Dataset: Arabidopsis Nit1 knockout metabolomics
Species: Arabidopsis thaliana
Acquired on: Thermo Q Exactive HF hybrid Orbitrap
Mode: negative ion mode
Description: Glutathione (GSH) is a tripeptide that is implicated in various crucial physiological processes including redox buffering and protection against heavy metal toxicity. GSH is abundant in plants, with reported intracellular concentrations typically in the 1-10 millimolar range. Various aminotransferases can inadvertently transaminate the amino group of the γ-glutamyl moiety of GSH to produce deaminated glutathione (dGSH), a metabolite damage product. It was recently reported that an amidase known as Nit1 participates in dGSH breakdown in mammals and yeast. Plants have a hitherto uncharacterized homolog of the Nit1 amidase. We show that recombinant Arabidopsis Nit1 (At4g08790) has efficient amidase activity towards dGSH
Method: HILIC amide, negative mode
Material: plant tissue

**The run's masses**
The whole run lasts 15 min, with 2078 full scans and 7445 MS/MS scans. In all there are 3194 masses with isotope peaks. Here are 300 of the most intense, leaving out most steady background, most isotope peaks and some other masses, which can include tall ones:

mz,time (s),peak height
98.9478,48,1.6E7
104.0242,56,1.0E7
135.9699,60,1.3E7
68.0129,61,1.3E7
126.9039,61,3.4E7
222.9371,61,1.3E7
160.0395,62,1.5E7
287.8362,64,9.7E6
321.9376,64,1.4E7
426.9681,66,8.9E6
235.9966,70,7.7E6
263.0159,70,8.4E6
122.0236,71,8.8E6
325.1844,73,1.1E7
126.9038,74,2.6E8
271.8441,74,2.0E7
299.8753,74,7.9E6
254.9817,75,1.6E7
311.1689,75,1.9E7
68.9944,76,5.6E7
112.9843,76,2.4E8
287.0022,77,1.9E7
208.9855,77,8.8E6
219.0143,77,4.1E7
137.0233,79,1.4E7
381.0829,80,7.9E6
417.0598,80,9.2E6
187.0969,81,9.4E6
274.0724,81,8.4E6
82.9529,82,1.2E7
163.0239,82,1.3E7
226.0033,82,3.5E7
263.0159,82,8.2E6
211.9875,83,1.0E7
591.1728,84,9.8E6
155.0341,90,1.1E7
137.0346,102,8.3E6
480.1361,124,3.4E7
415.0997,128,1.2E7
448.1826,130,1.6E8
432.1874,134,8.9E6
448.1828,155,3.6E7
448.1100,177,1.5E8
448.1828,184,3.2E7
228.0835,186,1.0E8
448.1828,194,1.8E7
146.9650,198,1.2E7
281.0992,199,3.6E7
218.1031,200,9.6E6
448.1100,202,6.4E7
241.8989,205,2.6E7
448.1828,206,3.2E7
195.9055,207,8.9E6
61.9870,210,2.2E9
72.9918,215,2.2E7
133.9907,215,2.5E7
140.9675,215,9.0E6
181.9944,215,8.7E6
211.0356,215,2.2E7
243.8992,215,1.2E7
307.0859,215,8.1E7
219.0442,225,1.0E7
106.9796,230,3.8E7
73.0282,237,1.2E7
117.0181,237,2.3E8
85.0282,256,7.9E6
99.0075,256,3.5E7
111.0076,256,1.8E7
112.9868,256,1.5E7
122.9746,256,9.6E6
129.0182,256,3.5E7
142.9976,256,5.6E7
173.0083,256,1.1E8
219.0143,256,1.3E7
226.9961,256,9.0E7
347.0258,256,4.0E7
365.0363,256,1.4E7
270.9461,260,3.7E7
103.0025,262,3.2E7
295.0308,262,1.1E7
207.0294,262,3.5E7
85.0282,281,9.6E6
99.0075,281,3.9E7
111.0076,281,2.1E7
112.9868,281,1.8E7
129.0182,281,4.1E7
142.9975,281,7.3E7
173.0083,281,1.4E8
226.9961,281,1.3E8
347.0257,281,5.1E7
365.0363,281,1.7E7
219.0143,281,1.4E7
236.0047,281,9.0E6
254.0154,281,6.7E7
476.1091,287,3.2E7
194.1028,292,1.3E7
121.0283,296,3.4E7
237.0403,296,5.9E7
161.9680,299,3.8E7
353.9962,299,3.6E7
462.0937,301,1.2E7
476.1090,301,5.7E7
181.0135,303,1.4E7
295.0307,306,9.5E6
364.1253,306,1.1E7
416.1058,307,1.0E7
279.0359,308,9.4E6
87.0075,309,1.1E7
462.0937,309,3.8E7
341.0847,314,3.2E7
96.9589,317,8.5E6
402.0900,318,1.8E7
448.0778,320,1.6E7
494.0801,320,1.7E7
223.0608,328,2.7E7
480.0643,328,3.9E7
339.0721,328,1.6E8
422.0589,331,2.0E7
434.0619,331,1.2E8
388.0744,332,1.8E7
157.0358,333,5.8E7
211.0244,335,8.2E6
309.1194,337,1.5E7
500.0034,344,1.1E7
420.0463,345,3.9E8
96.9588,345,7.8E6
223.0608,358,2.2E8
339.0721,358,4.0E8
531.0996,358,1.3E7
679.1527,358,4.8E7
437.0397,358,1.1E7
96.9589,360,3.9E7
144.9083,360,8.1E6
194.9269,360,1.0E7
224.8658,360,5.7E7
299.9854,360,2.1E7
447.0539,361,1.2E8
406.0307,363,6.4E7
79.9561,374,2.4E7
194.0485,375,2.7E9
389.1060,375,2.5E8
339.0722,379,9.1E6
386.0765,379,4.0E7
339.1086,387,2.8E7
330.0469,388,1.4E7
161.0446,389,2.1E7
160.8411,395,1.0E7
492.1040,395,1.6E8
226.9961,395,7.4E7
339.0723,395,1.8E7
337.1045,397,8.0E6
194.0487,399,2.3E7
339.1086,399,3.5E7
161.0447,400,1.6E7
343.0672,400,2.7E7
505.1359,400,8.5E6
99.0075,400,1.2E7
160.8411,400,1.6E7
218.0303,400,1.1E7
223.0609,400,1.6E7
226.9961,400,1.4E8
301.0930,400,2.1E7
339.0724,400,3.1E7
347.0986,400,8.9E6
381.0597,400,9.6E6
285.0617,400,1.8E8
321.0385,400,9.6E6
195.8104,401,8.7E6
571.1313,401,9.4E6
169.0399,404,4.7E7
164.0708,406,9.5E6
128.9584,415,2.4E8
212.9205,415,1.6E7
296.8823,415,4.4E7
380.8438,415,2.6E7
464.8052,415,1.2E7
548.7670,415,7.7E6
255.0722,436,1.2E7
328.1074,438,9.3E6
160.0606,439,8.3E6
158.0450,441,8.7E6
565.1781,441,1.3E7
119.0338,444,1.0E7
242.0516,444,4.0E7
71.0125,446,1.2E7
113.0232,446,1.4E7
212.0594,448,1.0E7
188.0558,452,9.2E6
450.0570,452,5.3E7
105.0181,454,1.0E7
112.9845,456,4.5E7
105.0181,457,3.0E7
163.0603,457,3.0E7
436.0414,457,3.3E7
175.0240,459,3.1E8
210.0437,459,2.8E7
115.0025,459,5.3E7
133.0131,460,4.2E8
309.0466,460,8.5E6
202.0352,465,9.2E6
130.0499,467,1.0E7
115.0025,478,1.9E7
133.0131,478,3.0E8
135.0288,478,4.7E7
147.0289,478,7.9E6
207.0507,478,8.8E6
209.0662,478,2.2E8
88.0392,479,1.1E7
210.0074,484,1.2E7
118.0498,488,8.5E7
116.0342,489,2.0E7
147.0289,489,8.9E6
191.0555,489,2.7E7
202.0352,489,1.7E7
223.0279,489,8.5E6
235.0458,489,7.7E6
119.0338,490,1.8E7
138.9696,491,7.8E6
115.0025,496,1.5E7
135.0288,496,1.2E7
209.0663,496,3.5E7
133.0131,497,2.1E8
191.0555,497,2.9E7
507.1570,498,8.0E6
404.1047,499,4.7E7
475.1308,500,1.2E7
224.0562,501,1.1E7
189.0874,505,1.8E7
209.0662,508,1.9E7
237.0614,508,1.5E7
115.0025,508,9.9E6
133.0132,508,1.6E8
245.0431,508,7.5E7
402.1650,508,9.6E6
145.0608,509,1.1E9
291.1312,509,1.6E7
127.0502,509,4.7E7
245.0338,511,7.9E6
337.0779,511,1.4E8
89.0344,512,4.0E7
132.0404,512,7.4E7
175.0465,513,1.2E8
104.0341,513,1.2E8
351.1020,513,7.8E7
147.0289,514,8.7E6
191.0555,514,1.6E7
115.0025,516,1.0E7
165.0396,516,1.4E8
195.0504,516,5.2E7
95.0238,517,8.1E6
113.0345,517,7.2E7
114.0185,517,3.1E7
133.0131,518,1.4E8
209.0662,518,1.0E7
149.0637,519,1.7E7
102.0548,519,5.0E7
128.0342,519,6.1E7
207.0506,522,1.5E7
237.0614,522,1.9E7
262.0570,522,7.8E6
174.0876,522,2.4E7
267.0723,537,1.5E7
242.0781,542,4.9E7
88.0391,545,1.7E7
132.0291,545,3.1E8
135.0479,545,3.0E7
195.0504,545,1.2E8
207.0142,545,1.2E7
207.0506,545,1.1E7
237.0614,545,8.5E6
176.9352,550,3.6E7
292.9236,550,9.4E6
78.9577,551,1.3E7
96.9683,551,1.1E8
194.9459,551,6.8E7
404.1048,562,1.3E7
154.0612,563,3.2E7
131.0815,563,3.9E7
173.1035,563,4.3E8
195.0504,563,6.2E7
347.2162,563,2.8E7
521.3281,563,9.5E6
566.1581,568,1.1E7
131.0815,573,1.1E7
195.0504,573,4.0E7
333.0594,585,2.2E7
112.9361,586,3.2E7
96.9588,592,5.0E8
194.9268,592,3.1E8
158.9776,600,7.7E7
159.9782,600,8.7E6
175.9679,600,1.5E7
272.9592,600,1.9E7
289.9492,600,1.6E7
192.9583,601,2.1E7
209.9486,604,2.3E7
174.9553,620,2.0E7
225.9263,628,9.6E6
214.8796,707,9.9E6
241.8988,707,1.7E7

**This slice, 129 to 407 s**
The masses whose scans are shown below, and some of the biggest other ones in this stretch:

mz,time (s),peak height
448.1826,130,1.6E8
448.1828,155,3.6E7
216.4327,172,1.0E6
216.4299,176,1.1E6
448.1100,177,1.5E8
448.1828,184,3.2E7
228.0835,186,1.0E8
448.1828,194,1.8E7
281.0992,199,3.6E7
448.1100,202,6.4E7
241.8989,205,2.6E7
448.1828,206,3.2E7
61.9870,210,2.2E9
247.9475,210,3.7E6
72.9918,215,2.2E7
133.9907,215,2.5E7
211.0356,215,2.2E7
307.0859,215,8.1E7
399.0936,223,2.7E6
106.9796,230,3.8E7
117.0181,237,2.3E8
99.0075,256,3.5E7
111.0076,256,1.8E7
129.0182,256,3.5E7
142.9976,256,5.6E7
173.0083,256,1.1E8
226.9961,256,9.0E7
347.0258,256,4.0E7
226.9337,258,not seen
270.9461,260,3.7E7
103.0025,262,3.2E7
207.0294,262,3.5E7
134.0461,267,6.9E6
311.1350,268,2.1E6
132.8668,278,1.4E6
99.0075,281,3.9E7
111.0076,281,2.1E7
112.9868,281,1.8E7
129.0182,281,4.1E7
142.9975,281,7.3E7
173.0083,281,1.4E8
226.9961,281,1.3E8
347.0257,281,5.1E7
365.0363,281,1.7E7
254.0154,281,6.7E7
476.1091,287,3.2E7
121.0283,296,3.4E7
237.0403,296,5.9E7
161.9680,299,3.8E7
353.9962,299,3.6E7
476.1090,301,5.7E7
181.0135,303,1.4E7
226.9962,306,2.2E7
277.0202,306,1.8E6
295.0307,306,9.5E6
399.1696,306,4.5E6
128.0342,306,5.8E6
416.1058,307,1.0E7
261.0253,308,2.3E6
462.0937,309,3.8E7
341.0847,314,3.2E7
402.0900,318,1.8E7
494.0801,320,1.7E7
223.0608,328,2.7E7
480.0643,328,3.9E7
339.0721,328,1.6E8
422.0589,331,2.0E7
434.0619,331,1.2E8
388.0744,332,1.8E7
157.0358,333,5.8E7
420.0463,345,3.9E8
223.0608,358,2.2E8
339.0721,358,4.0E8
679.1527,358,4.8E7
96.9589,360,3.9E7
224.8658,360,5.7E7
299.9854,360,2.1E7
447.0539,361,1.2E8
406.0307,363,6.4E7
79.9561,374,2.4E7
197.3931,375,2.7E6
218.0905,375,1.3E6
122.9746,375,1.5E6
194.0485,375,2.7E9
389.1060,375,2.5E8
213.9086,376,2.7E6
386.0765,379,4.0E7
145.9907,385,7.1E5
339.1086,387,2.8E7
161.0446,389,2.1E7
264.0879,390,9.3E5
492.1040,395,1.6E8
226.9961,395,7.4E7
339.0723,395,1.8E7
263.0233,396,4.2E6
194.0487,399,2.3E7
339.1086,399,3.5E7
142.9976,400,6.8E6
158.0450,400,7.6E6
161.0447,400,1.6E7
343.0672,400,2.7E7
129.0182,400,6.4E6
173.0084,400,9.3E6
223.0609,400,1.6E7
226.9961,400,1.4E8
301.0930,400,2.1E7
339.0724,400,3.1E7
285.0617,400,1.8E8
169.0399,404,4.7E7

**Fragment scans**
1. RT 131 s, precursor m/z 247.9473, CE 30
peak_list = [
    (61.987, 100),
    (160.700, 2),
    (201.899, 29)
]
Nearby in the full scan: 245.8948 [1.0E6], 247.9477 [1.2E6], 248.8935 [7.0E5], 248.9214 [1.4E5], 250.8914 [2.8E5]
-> Reads as inorganic or metal-containing ion. (p = 0.80)

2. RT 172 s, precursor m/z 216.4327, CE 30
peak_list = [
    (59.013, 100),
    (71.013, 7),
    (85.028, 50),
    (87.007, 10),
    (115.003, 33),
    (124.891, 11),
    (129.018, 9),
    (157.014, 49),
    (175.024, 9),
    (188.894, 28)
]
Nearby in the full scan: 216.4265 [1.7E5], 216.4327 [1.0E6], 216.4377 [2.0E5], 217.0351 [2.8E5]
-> No confident match or formula.

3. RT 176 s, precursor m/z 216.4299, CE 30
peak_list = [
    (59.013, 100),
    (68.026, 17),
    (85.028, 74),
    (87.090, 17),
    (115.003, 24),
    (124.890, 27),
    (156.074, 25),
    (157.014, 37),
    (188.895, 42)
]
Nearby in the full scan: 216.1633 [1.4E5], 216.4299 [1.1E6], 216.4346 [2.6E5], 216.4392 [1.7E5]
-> No annotation.

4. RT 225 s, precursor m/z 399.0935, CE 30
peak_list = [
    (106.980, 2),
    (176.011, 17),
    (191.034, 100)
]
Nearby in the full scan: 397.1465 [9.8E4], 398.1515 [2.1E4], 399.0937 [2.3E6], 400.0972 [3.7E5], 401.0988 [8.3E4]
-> [M+HCOO]- of C16H18O9; a weak lead is Scopolin, COc1cc2ccc(=O)oc2cc1OC1OC(CO)C(O)C(O)C1O or something close to it. (p = 0.57).
Peak assignments:
191.034: C10H7O4-

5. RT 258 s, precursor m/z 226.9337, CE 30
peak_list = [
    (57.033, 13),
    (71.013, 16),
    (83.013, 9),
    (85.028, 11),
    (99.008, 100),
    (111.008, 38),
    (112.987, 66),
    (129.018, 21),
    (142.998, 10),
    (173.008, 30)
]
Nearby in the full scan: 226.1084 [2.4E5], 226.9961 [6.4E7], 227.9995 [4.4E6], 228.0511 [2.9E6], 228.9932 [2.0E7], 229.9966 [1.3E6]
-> Not annotated. The spectrum may be mixed.

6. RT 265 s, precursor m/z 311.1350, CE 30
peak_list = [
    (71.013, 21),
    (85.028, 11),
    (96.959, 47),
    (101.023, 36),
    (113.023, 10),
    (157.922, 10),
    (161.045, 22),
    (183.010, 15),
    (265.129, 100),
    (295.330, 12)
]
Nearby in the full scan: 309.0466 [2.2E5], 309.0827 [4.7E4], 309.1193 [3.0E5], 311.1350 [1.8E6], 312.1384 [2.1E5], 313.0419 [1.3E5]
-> Best ion formula, uncertain: C12H23O9-. This scan alone may not settle the call.

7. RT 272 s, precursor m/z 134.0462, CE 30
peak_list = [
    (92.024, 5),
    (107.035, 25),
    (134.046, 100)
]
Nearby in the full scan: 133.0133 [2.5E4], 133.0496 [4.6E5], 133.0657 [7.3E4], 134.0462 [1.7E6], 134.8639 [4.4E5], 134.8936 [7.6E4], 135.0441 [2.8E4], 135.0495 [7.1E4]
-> C5H4N5-; most likely C5H5N5 as [M-H]-. No structure assigned. This scan alone may not settle the call. (p = 0.91).
Candidates for C5H5N5 [M-H]-, with the chance of each:
Adenine, Nc1nc[nH]c2ncnc1-2 (29%)
1H-Pyrazolo[3,4-d]pyrimidin-4-amine, Nc1ncnc2[nH]ncc12 (6%)
none of these (65%)
Peak assignments:
92.024: C4H2N3- loss of CH2N2
107.035: C4H3N4- loss of HCN
134.046: C5H4N5- (precursor)

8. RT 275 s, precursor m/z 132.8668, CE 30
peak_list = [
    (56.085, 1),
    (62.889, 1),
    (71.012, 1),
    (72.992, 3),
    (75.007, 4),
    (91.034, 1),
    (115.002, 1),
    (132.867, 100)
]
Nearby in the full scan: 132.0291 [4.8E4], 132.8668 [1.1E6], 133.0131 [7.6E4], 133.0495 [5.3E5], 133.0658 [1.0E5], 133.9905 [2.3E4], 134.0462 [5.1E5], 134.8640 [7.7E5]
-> Not annotated.

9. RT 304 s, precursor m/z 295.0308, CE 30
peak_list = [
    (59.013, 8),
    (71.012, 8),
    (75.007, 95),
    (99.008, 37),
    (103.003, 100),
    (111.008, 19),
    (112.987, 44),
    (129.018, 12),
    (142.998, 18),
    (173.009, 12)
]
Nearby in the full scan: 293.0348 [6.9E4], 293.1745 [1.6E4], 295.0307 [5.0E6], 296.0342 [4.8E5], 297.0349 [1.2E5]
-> C9H11O11-; most likely C9H12O11 as [M-H]-. No structure assigned. (p = 0.82).
Peak assignments:
59.013: C2H3O2-
71.012: C3H3O2-
75.007: C2H3O3-
99.008: C4H3O3- loss of C5H8O8
103.003: C3H3O4- loss of C6H8O7
111.008: C5H3O3- loss of C4H8O8
112.987: C4HO4- loss of C5H10O7
129.018: C5H5O4- loss of C4H6O7
142.998: C5H3O5- loss of C4H8O6
173.009: C6H5O6- loss of C3H6O5

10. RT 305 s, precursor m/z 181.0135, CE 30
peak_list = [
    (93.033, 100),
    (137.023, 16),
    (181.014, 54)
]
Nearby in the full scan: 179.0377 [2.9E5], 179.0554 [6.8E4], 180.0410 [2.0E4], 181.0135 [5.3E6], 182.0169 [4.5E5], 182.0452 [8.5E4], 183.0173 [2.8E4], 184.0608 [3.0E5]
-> C8H5O5-; most likely C8H6O5 as [M-H]-. No structure assigned. (p = 0.86).
Candidates for C8H6O5 [M-H]-, with the chance of each:
2-hydroxyisophthalic acid, O=C(O)c1cccc(C(=O)O)c1O (22%)
4-Hydroxyisophthalic acid, O=C(O)c1ccc(O)c(C(=O)O)c1 (8%)
5-Hydroxyisophthalic acid, O=C(O)c1cc(O)cc(C(=O)O)c1 (7%)
3-Hydroxyphthalic acid, O=C(O)c1cccc(O)c1C(=O)O (6%)
2-Hydroxyterephthalic acid, O=C(O)c1ccc(C(=O)O)c(O)c1 (5%)
none of these (52%)
Peak assignments:
93.033: C6H5O- loss of C2O4
137.023: C7H5O3- loss of CO2
181.014: C8H5O5- (precursor)

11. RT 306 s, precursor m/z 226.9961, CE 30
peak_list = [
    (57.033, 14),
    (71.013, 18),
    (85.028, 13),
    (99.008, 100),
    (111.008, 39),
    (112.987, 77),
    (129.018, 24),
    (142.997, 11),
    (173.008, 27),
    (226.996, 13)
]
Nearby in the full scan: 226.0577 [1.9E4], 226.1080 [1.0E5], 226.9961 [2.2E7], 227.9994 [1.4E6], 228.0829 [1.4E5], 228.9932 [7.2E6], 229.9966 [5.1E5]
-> C6H8ClO7-; most likely C6H9ClO7 as [M-H]-. No structure assigned. (p = 0.81).
Candidates, with the chance of each:
O=C1OC(C(O)CO)C2(O)OC12O as [M+Cl]- (8%)
5-[(1S)-1,2-dihydroxyethyl]-4-hydroperoxyoxolane-2,3-dione, O=C1OC(C(O)CO)C(OO)C1=O as [M+Cl]- (7%)
5-[(1S)-1,2-dihydroxyethyl]-3,3-dihydroxyoxolane-2,4-dione, O=C1OC(C(O)CO)C(=O)C1(O)O as [M+Cl]- (6%)
O=C(O)C(O)C(O)C(Cl)C(O)C(=O)O as [M-H]- (in silico) (4%)
none of these (75%)
Peak assignments:
57.033: C3H5O- loss of C3H3ClO6
71.013: C3H3O2- loss of C3H5ClO5
85.028: C4H5O2- loss of C2H3ClO5
99.008: C4H3O3- loss of C2H5ClO4
111.008: C5H3O3-
112.987: C4HO4-
129.018: C5H5O4- loss of CH3ClO3
142.997: C5H3O5-
173.008: C6H5O6-
226.996: C6H8ClO7- (precursor)

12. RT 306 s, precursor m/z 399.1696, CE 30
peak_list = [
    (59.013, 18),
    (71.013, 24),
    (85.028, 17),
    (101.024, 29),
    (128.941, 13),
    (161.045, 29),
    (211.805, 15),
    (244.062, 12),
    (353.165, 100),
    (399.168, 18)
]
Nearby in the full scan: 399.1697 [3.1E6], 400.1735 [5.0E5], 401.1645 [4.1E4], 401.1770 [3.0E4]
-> Small ions: 101.024 C4H5O3-, 71.013 C3H3O2-, 59.013 C2H3O2-.

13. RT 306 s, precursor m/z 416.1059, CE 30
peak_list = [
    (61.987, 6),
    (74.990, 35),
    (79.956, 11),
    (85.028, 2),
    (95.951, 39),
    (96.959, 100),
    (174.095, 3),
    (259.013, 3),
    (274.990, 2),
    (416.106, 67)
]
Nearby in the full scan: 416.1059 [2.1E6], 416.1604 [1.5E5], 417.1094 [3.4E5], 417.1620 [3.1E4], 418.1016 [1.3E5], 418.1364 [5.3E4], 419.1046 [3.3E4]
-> Tentative formulas, best first: C14H26NO9S2- 0.17.

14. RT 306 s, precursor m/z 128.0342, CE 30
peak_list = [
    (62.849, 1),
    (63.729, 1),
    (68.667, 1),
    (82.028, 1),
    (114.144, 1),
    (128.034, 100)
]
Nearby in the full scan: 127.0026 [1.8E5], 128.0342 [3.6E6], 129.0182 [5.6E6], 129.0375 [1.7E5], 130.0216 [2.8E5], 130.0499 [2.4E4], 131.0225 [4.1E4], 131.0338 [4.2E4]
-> Best ion formula, uncertain: C5H6NO3-. This scan alone may not settle the call.

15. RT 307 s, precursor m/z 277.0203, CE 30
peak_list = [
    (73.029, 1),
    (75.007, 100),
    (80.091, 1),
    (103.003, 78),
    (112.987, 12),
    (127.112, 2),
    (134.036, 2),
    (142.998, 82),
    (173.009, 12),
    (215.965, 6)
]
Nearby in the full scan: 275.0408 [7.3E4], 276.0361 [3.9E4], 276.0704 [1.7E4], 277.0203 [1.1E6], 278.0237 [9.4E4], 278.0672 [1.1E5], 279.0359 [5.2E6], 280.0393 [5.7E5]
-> C9H9O10-; most likely C9H10O10 as [M-H]-. No structure assigned. (p = 0.71).
Peak assignments:
75.007: C2H3O3-
103.003: C3H3O4- loss of C6H6O6
112.987: C4HO4- loss of C5H8O6
142.998: C5H3O5- loss of C4H6O5

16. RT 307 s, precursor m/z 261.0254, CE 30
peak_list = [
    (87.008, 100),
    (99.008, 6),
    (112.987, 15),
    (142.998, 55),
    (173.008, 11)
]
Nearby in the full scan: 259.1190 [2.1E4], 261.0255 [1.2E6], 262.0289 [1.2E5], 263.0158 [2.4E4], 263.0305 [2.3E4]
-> C9H9O9-; most likely C9H10O9 as [M-H]-. No structure assigned. (p = 0.86).
Peak assignments:
87.008: C3H3O3- loss of C6H6O6
99.008: C4H3O3- loss of C5H6O6
112.987: C4HO4- loss of C5H8O5
142.998: C5H3O5- loss of C4H6O4
173.008: C6H5O6- loss of C3H4O3

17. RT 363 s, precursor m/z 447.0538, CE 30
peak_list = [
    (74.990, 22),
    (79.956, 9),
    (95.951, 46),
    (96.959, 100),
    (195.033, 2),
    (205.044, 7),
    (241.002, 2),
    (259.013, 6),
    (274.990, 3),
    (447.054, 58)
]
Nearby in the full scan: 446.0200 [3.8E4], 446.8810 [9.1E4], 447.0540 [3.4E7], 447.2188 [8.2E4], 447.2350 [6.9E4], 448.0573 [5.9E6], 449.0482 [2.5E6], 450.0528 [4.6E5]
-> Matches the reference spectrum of Indolylmethyl glucosinolate. Formula C16H20N2O9S2, ion [M-H]-, structure O=S(=O)(O)ON=C(Cc1c[nH]c2ccccc12)SC1OC(CO)C(O)C(O)C1O. Belongs to Organooxygen compounds.
Peak assignments:
74.990: C2H3OS-
96.959: HO4S- hydrogen sulfate
195.033: C6H11O5S-
447.054: C16H19N2O9S2- (precursor)

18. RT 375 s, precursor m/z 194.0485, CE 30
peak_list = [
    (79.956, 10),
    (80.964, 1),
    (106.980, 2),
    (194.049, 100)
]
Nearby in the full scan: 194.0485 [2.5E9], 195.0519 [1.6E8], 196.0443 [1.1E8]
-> C6H13NO4S, seen as [M-H]-; assigned to MES, O=S(=O)(O)CCN1CCOCC1. (p = 0.91).
Candidates for C6H13NO4S [M-H]-, with the chance of each:
MES, O=S(=O)(O)CCN1CCOCC1 (91%)
none of these (9%)
Peak assignments:
80.964: HO3S- loss of C6H11NO
106.980: C2H3O3S- loss of C4H9NO
194.049: C6H12NO4S- (precursor)

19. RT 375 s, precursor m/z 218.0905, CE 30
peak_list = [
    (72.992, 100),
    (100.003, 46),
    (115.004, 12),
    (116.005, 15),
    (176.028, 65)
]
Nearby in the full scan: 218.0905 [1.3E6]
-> Unassigned.

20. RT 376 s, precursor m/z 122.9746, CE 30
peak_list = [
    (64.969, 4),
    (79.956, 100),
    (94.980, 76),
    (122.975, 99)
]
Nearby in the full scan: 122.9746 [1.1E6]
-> C2H3O4S-; most likely C2H4O4S as [M-H]-. No structure assigned. (p = 1.00). Class: Organic sulfonic acids and derivatives.
Candidates for C2H4O4S [M-H]-, with the chance of each:
Sulfoacetaldehyde, O=CCS(=O)(=O)O (39%)
oxirane-2-sulfonic acid, O=S(=O)(O)C1CO1 (4%)
none of these (57%)
Peak assignments:
64.969: HO2S- loss of C2H2O2
94.980: CH3O3S- loss of CO
122.975: C2H3O4S- (precursor)

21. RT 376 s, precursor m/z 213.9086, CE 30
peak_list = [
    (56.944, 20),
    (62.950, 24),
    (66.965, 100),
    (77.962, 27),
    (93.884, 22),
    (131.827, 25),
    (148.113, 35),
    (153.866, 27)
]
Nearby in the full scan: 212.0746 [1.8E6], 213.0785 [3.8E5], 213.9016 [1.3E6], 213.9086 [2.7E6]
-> Reads as inorganic or metal-containing ion. (p = 0.65)

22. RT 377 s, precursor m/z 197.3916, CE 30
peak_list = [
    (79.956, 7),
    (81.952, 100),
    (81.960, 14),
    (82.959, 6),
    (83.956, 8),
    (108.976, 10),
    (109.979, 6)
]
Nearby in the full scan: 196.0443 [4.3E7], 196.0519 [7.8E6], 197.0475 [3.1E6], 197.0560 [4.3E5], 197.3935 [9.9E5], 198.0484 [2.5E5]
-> Reads as inorganic or metal-containing ion. (p = 0.80) The spectrum may be mixed.

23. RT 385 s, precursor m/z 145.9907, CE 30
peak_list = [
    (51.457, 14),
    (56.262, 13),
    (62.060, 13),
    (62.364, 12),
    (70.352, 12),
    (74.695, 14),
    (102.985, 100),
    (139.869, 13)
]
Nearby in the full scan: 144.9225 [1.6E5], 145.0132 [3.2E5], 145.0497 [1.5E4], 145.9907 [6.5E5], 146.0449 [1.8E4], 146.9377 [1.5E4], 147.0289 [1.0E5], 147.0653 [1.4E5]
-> [M-H]- of C4H5NO3S; a weak lead is Procysteine, O=C1NC(C(=O)O)CS1 or something close to it. (p = 0.52).
Candidates for C4H5NO3S [M-H]-, with the chance of each:
Procysteine, O=C1NC(C(=O)O)CS1 (48%)
none of these (52%)
Peak assignments:
102.985: C3H3O2S- loss of HNCO

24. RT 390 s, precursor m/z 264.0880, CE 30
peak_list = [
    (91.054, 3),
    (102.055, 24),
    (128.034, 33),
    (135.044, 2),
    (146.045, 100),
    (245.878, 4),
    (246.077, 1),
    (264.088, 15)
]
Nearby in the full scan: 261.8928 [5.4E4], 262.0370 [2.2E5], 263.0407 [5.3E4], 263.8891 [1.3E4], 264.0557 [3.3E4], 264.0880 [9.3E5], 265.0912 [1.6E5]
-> C13H15NO5, seen as [M-H]-; assigned to N-Phenylacetylglutamic acid, O=C(O)CCC(NC(=O)Cc1ccccc1)C(=O)O. (p = 0.93). Class: Carboxylic acids and derivatives.
Candidates for C13H15NO5 [M-H]-, with the chance of each:
N-Phenylacetylglutamic acid, O=C(O)CCC(NC(=O)Cc1ccccc1)C(=O)O (93%)
none of these (7%)
Peak assignments:
102.055: C4H8NO2- loss of C9H6O3
128.034: C5H6NO3- loss of C8H8O2
146.045: C5H8NO4- loss of C8H6O
264.088: C13H14NO5- (precursor)

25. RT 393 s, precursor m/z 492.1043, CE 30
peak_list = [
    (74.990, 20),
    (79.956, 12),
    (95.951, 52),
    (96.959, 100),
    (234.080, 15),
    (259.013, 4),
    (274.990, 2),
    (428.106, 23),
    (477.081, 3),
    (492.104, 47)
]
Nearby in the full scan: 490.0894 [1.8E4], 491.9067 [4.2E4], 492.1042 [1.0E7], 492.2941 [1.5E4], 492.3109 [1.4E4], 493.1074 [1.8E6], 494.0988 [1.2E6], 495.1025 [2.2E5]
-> Tentative: (Methylsulfinyl)octyl glucosinolate (C16H31NO10S3, [M-H]-), CS(=O)CCCCCCCCC(=NOS(=O)(=O)O)SC1OC(CO)C(O)C(O)C1O, or a close isomer.
Peak assignments:
74.990: C2H3OS-
96.959: HO4S-
492.104: C16H30NO10S3- (precursor)

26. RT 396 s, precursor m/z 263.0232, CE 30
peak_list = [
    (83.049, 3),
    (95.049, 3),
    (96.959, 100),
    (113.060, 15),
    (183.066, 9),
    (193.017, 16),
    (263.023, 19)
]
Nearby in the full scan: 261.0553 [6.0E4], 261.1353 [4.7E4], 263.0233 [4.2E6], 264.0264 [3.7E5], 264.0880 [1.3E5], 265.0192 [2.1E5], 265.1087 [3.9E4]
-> C9H11O7S-; most likely C9H12O7S as [M-H]-. No structure assigned. (p = 0.79).
Peak assignments:
96.959: HO4S- loss of C9H10O3
113.060: C6H9O2- loss of C3H2O5S
183.066: C9H11O4- loss of SO3
193.017: C6H9O5S- loss of C3H2O2
263.023: C9H11O7S- (precursor)

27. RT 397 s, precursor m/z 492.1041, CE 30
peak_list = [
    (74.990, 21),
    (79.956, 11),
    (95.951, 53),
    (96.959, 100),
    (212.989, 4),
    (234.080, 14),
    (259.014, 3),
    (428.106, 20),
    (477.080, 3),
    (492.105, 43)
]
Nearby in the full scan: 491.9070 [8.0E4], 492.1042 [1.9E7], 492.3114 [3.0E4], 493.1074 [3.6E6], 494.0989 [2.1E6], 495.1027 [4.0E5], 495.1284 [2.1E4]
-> Level 3: C16H31NO10S3 | [M-H]- | (Methylsulfinyl)octyl glucosinolate or isomer | CS(=O)CCCCCCCCC(=NOS(=O)(=O)O)SC1OC(CO)C(O)C(O)C1O. (Organic oxygen compounds / Organooxygen compounds).
Peak assignments:
74.990: C2H3OS-
96.959: HO4S-
492.105: C16H30NO10S3- (precursor)

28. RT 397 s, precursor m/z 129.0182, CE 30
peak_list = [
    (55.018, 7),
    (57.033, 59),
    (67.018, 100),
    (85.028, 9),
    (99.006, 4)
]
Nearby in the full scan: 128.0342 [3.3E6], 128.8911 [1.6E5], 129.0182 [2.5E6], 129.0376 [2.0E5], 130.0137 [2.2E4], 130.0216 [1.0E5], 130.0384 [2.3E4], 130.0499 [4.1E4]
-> Composition C5H5O4-; not identified further. (p = 1.00).
Peak assignments:
55.018: C3H3O- loss of C2H2O3
57.033: C3H5O- loss of C2O3
67.018: C4H3O- loss of CH2O3
85.028: C4H5O2- loss of CO2

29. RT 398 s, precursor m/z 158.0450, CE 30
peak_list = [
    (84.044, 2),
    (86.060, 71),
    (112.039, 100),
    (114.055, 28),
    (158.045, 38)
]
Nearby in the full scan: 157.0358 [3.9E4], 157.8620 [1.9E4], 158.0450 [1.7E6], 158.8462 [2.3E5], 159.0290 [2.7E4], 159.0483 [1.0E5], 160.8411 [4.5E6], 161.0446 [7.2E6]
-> Composition C6H8NO4-; not identified further. (p = 1.00).
Peak assignments:
86.060: C4H8NO- loss of C2O3
112.039: C5H6NO2- loss of CH2O2
114.055: C5H8NO2- loss of CO2
158.045: C6H8NO4- (precursor)

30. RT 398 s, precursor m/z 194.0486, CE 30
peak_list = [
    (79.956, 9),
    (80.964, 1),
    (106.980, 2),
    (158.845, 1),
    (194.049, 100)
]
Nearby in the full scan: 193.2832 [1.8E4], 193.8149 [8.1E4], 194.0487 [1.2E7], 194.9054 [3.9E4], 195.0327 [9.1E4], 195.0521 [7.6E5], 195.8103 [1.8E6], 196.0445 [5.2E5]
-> C6H13NO4S, seen as [M-H]-; assigned to MES, O=S(=O)(O)CCN1CCOCC1. (p = 0.91).
Candidates for C6H13NO4S [M-H]-, with the chance of each:
MES, O=S(=O)(O)CCN1CCOCC1 (91%)
none of these (9%)
Peak assignments:
80.964: HO3S- loss of C6H11NO
106.980: C2H3O3S- loss of C4H9NO
194.049: C6H12NO4S- (precursor)

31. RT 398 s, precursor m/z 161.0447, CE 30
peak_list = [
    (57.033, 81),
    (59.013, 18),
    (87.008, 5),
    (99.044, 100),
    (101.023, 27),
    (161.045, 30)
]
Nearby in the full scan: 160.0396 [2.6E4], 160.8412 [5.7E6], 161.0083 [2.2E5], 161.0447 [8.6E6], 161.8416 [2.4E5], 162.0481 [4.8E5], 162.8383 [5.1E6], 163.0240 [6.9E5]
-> Composition C6H9O5-; not identified further. (p = 1.00).
Peak assignments:
57.033: C3H5O- loss of C3H4O4
59.013: C2H3O2- loss of C4H6O3
87.008: C3H3O3- loss of C3H6O2
99.044: C5H7O2- loss of CH2O3
101.023: C4H5O3- loss of C2H4O2
161.045: C6H9O5- (precursor)

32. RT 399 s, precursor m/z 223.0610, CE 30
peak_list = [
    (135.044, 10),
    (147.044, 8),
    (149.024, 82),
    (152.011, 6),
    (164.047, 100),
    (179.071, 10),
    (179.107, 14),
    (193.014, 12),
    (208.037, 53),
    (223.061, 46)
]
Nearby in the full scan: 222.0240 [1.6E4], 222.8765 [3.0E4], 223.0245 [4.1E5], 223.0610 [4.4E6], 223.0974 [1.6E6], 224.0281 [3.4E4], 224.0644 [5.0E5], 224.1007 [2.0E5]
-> Sinapic acid, C11H12O5, [M-H]-, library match (level 2). SMILES COc1cc(C=CC(=O)O)cc(OC)c1O. Class: Phenylpropanoids and polyketides / Cinnamic acids and derivatives.
Peak assignments:
135.044: C8H7O2- loss of C3H4O3
147.044: C9H7O2- loss of C2H4O3
149.024: C8H5O3- loss of C3H6O2
179.071: C10H11O3- loss of CO2
193.014: C9H5O5- loss of C2H6
223.061: C11H11O5- (precursor)

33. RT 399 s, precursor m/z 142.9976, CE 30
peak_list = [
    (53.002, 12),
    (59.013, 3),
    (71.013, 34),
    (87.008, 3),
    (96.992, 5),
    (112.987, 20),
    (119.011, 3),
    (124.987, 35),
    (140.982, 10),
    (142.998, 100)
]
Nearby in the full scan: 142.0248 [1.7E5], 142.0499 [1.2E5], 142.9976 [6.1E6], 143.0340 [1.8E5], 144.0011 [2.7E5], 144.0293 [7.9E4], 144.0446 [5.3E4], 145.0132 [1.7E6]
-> Composition C5H3O5-; not identified further. (p = 1.00).
Peak assignments:
53.002: C3HO- loss of C2H2O4
59.013: C2H3O2- loss of C3O3
71.013: C3H3O2- loss of C2O3
87.008: C3H3O3- loss of C2O2
96.992: C4HO3- loss of CH2O2
112.987: C4HO4- loss of CH2O
142.998: C5H3O5- (precursor)

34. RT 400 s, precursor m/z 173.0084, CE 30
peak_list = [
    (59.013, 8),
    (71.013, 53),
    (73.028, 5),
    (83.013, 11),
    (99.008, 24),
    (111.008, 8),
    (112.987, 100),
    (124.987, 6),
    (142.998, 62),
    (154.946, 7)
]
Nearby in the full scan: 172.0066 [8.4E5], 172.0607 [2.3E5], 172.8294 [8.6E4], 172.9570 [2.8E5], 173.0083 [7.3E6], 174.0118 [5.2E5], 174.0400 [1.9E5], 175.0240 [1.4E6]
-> Putatively Dehydroascorbic acid (C6H6O6, [M-H]-): O=C1OC(C(O)CO)C(=O)C1=O.
Peak assignments:
59.013: C2H3O2- acetate or sugar cross-ring ion
71.013: C3H3O2- loss of C3H2O4
73.028: C3H5O2- loss of C3O4
83.013: C4H3O2- loss of C2H2O4
99.008: C4H3O3- loss of C2H2O3
111.008: C5H3O3- loss of CH2O3
112.987: C4HO4- loss of C2H4O2
142.998: C5H3O5- loss of CH2O

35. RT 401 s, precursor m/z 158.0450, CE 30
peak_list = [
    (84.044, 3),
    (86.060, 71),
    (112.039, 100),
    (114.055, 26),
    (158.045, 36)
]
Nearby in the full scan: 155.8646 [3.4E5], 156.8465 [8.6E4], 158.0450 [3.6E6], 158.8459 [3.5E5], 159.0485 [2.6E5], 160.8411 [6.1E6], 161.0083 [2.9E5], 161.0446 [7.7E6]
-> Composition C6H8NO4-; not identified further. (p = 1.00).
Peak assignments:
86.060: C4H8NO- loss of C2O3
112.039: C5H6NO2- loss of CH2O2
114.055: C5H8NO2- loss of CO2
158.045: C6H8NO4- (precursor)

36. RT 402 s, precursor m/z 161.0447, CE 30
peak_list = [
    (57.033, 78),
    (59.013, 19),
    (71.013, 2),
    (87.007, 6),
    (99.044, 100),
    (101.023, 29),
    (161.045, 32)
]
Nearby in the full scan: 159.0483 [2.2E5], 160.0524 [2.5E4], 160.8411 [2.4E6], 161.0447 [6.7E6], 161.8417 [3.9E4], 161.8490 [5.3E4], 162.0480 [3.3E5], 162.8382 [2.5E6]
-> Composition C6H9O5-; not identified further. (p = 1.00). Class: Fatty Acyls.
Peak assignments:
57.033: C3H5O- loss of C3H4O4
59.013: C2H3O2- loss of C4H6O3
87.007: C3H3O3- loss of C3H6O2
99.044: C5H7O2- loss of CH2O3
101.023: C4H5O3- loss of C2H4O2
161.045: C6H9O5- (precursor)

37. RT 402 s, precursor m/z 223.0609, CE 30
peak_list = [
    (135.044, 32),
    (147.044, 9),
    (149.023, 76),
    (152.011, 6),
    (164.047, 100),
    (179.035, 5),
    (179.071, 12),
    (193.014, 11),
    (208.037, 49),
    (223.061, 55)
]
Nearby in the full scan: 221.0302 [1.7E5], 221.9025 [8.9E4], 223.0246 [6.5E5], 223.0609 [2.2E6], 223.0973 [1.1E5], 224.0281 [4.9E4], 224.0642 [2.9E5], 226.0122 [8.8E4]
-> C11H12O5, seen as [M-H]-. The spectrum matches Sinapic acid, COc1cc(C=CC(=O)O)cc(OC)c1O (MSI level 2). (Phenylpropanoids and polyketides > Cinnamic acids and derivatives).
Peak assignments:
135.044: C8H7O2- loss of C3H4O3
147.044: C9H7O2- loss of C2H4O3
149.023: C8H5O3- loss of C3H6O2
179.071: C10H11O3- loss of CO2
193.014: C9H5O5- loss of C2H6
223.061: C11H11O5- (precursor)

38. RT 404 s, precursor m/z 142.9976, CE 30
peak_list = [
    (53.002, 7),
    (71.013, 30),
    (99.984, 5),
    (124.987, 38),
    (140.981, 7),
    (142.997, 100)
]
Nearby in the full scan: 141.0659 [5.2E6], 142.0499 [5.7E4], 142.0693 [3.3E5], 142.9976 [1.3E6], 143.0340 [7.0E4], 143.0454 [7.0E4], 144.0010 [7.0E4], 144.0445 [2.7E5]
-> Composition C5H3O5-; not identified further. (p = 0.90).
Peak assignments:
53.002: C3HO- loss of C2H2O4
71.013: C3H3O2- loss of C2O3
142.997: C5H3O5- (precursor)

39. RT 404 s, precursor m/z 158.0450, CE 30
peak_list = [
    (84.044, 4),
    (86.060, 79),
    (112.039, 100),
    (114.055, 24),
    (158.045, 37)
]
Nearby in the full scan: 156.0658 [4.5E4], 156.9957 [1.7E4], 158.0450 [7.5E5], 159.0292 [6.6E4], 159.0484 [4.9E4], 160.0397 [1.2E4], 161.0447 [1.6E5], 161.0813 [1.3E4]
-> Composition C6H8NO4-; not identified further. (p = 1.00).
Peak assignments:
86.060: C4H8NO- loss of C2O3
112.039: C5H6NO2- loss of CH2O2
114.055: C5H8NO2- loss of CO2
158.045: C6H8NO4- (precursor)

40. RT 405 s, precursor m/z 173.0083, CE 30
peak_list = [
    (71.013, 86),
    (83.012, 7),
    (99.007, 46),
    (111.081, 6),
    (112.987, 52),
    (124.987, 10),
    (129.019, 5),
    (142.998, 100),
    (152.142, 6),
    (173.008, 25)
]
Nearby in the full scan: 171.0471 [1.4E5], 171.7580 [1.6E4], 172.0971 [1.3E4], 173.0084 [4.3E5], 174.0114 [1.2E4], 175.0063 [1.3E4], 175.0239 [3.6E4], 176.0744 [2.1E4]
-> Putatively Dehydroascorbic acid (C6H6O6, [M-H]-): O=C1OC(C(O)CO)C(=O)C1=O.
Peak assignments:
71.013: C3H3O2- loss of C3H2O4
83.012: C4H3O2- loss of C2H2O4
99.007: C4H3O3- loss of C2H2O3
112.987: C4HO4- loss of C2H4O2
129.019: C5H5O4- loss of CO2
142.998: C5H3O5- loss of CH2O
173.008: C6H5O6- (precursor)

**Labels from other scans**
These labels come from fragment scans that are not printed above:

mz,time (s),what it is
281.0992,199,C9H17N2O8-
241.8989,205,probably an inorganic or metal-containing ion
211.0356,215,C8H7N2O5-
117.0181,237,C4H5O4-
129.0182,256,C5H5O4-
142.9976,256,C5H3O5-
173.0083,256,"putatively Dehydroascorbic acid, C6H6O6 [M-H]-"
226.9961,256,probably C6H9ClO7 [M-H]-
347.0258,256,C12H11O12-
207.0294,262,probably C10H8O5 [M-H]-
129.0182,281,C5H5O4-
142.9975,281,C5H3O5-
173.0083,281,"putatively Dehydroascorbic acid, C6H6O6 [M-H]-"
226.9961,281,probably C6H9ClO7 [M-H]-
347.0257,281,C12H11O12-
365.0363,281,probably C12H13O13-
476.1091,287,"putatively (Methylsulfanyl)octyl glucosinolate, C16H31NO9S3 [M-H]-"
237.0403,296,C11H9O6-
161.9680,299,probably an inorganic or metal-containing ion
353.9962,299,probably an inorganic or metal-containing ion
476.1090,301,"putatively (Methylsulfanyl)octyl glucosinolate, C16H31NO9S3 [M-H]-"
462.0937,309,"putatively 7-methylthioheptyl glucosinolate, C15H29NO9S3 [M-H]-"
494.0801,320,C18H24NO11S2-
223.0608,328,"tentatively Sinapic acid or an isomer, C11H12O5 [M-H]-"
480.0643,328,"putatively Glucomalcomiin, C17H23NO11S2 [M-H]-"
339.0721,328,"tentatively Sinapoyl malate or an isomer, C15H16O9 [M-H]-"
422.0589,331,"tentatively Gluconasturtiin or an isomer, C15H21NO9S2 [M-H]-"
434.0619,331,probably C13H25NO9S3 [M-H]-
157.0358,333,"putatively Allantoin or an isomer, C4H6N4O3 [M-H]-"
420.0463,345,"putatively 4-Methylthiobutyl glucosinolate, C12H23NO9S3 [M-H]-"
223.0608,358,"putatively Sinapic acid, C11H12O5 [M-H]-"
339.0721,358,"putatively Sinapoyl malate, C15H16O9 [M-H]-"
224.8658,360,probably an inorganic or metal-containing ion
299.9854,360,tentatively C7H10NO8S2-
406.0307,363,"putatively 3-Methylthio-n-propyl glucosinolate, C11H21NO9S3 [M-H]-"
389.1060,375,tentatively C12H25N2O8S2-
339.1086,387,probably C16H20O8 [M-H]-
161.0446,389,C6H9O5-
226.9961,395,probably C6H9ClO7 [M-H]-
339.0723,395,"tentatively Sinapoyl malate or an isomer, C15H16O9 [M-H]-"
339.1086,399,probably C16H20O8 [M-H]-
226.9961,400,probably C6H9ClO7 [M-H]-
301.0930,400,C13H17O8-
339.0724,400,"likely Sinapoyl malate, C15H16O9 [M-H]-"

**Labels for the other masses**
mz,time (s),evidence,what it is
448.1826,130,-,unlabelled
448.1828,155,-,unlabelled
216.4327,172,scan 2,unlabelled
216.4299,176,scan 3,unlabelled
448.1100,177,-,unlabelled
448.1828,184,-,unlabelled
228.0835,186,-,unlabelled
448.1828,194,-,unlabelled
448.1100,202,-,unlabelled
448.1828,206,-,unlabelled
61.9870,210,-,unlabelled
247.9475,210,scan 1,probably an inorganic or metal-containing ion
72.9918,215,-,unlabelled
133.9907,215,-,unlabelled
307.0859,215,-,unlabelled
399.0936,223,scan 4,"tentatively Scopolin or an isomer, C16H18O9 [M+HCOO]-"
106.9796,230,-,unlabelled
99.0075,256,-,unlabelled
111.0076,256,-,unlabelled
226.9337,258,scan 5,unlabelled
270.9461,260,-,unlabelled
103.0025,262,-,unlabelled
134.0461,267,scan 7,probably C5H5N5 [M-H]-
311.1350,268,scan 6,tentatively C12H23O9-
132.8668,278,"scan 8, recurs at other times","unlabelled (perhaps background, or a peak's tail)"
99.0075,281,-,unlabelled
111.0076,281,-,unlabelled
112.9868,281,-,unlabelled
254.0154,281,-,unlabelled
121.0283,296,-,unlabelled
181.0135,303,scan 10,probably C8H6O5 [M-H]-
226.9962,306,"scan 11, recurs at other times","probably C6H9ClO7 [M-H]- (perhaps background, or a peak's tail)"
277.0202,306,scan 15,probably C9H10O10 [M-H]-
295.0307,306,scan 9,probably C9H12O11 [M-H]-
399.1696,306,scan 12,unlabelled
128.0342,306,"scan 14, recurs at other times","tentatively C5H6NO3- (perhaps background, or a peak's tail)"
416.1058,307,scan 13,unlabelled
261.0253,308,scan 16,probably C9H10O9 [M-H]-
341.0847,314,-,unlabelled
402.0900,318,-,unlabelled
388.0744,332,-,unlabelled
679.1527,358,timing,probably [2M-H]- of the molecule that gives 339.0721 (putatively Sinapoyl malate)
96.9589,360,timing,probably an in-source fragment of the molecule that gives 447.0539 (putatively Indolylmethyl glucosinolate)
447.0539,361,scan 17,"putatively Indolylmethyl glucosinolate, C16H20N2O9S2 [M-H]-"
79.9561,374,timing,"probably an in-source fragment of the molecule that gives 194.0485 (MES), usually a lab contaminant"
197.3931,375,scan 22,probably an inorganic or metal-containing ion
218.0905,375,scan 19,unlabelled
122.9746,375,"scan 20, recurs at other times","probably C2H4O4S [M-H]- (perhaps background, or a peak's tail)"
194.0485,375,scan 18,"MES, C6H13NO4S [M-H]-, usually a lab contaminant"
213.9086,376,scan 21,probably an inorganic or metal-containing ion
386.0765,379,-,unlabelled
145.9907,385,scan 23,"tentatively Procysteine or an isomer, C4H5NO3S [M-H]-"
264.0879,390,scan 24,"N-Phenylacetylglutamic acid, C13H15NO5 [M-H]-"
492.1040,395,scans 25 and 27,"tentatively (Methylsulfinyl)octyl glucosinolate or an isomer, C16H31NO10S3 [M-H]-"
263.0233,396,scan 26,probably C9H12O7S [M-H]-
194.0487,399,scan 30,"MES, C6H13NO4S [M-H]-, usually a lab contaminant"
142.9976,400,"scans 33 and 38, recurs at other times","C5H3O5- (perhaps background, or a peak's tail)"
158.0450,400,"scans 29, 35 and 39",C6H8NO4-
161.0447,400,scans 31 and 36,C6H9O5-
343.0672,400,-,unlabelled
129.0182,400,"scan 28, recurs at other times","C5H5O4- (perhaps background, or a peak's tail)"
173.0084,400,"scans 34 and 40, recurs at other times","putatively Dehydroascorbic acid, C6H6O6 [M-H]- (perhaps background, or a peak's tail)"
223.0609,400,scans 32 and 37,"putatively Sinapic acid, C11H12O5 [M-H]-"
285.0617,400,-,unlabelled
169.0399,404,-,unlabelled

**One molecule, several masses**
- At 358 s, 2 masses probably come from one molecule, putatively Sinapoyl malate (C15H16O9): 339.0721 [M-H]- and 679.1527 [2M-H]-.
- At 361 s, 2 masses probably come from one molecule, putatively Indolylmethyl glucosinolate (C16H20N2O9S2): 447.0539 [M-H]- and 96.9589 fragment.
- At 375 s, 2 masses probably come from one molecule, MES (C6H13NO4S), usually a lab contaminant: 194.0485 [M-H]- and 79.9561 fragment.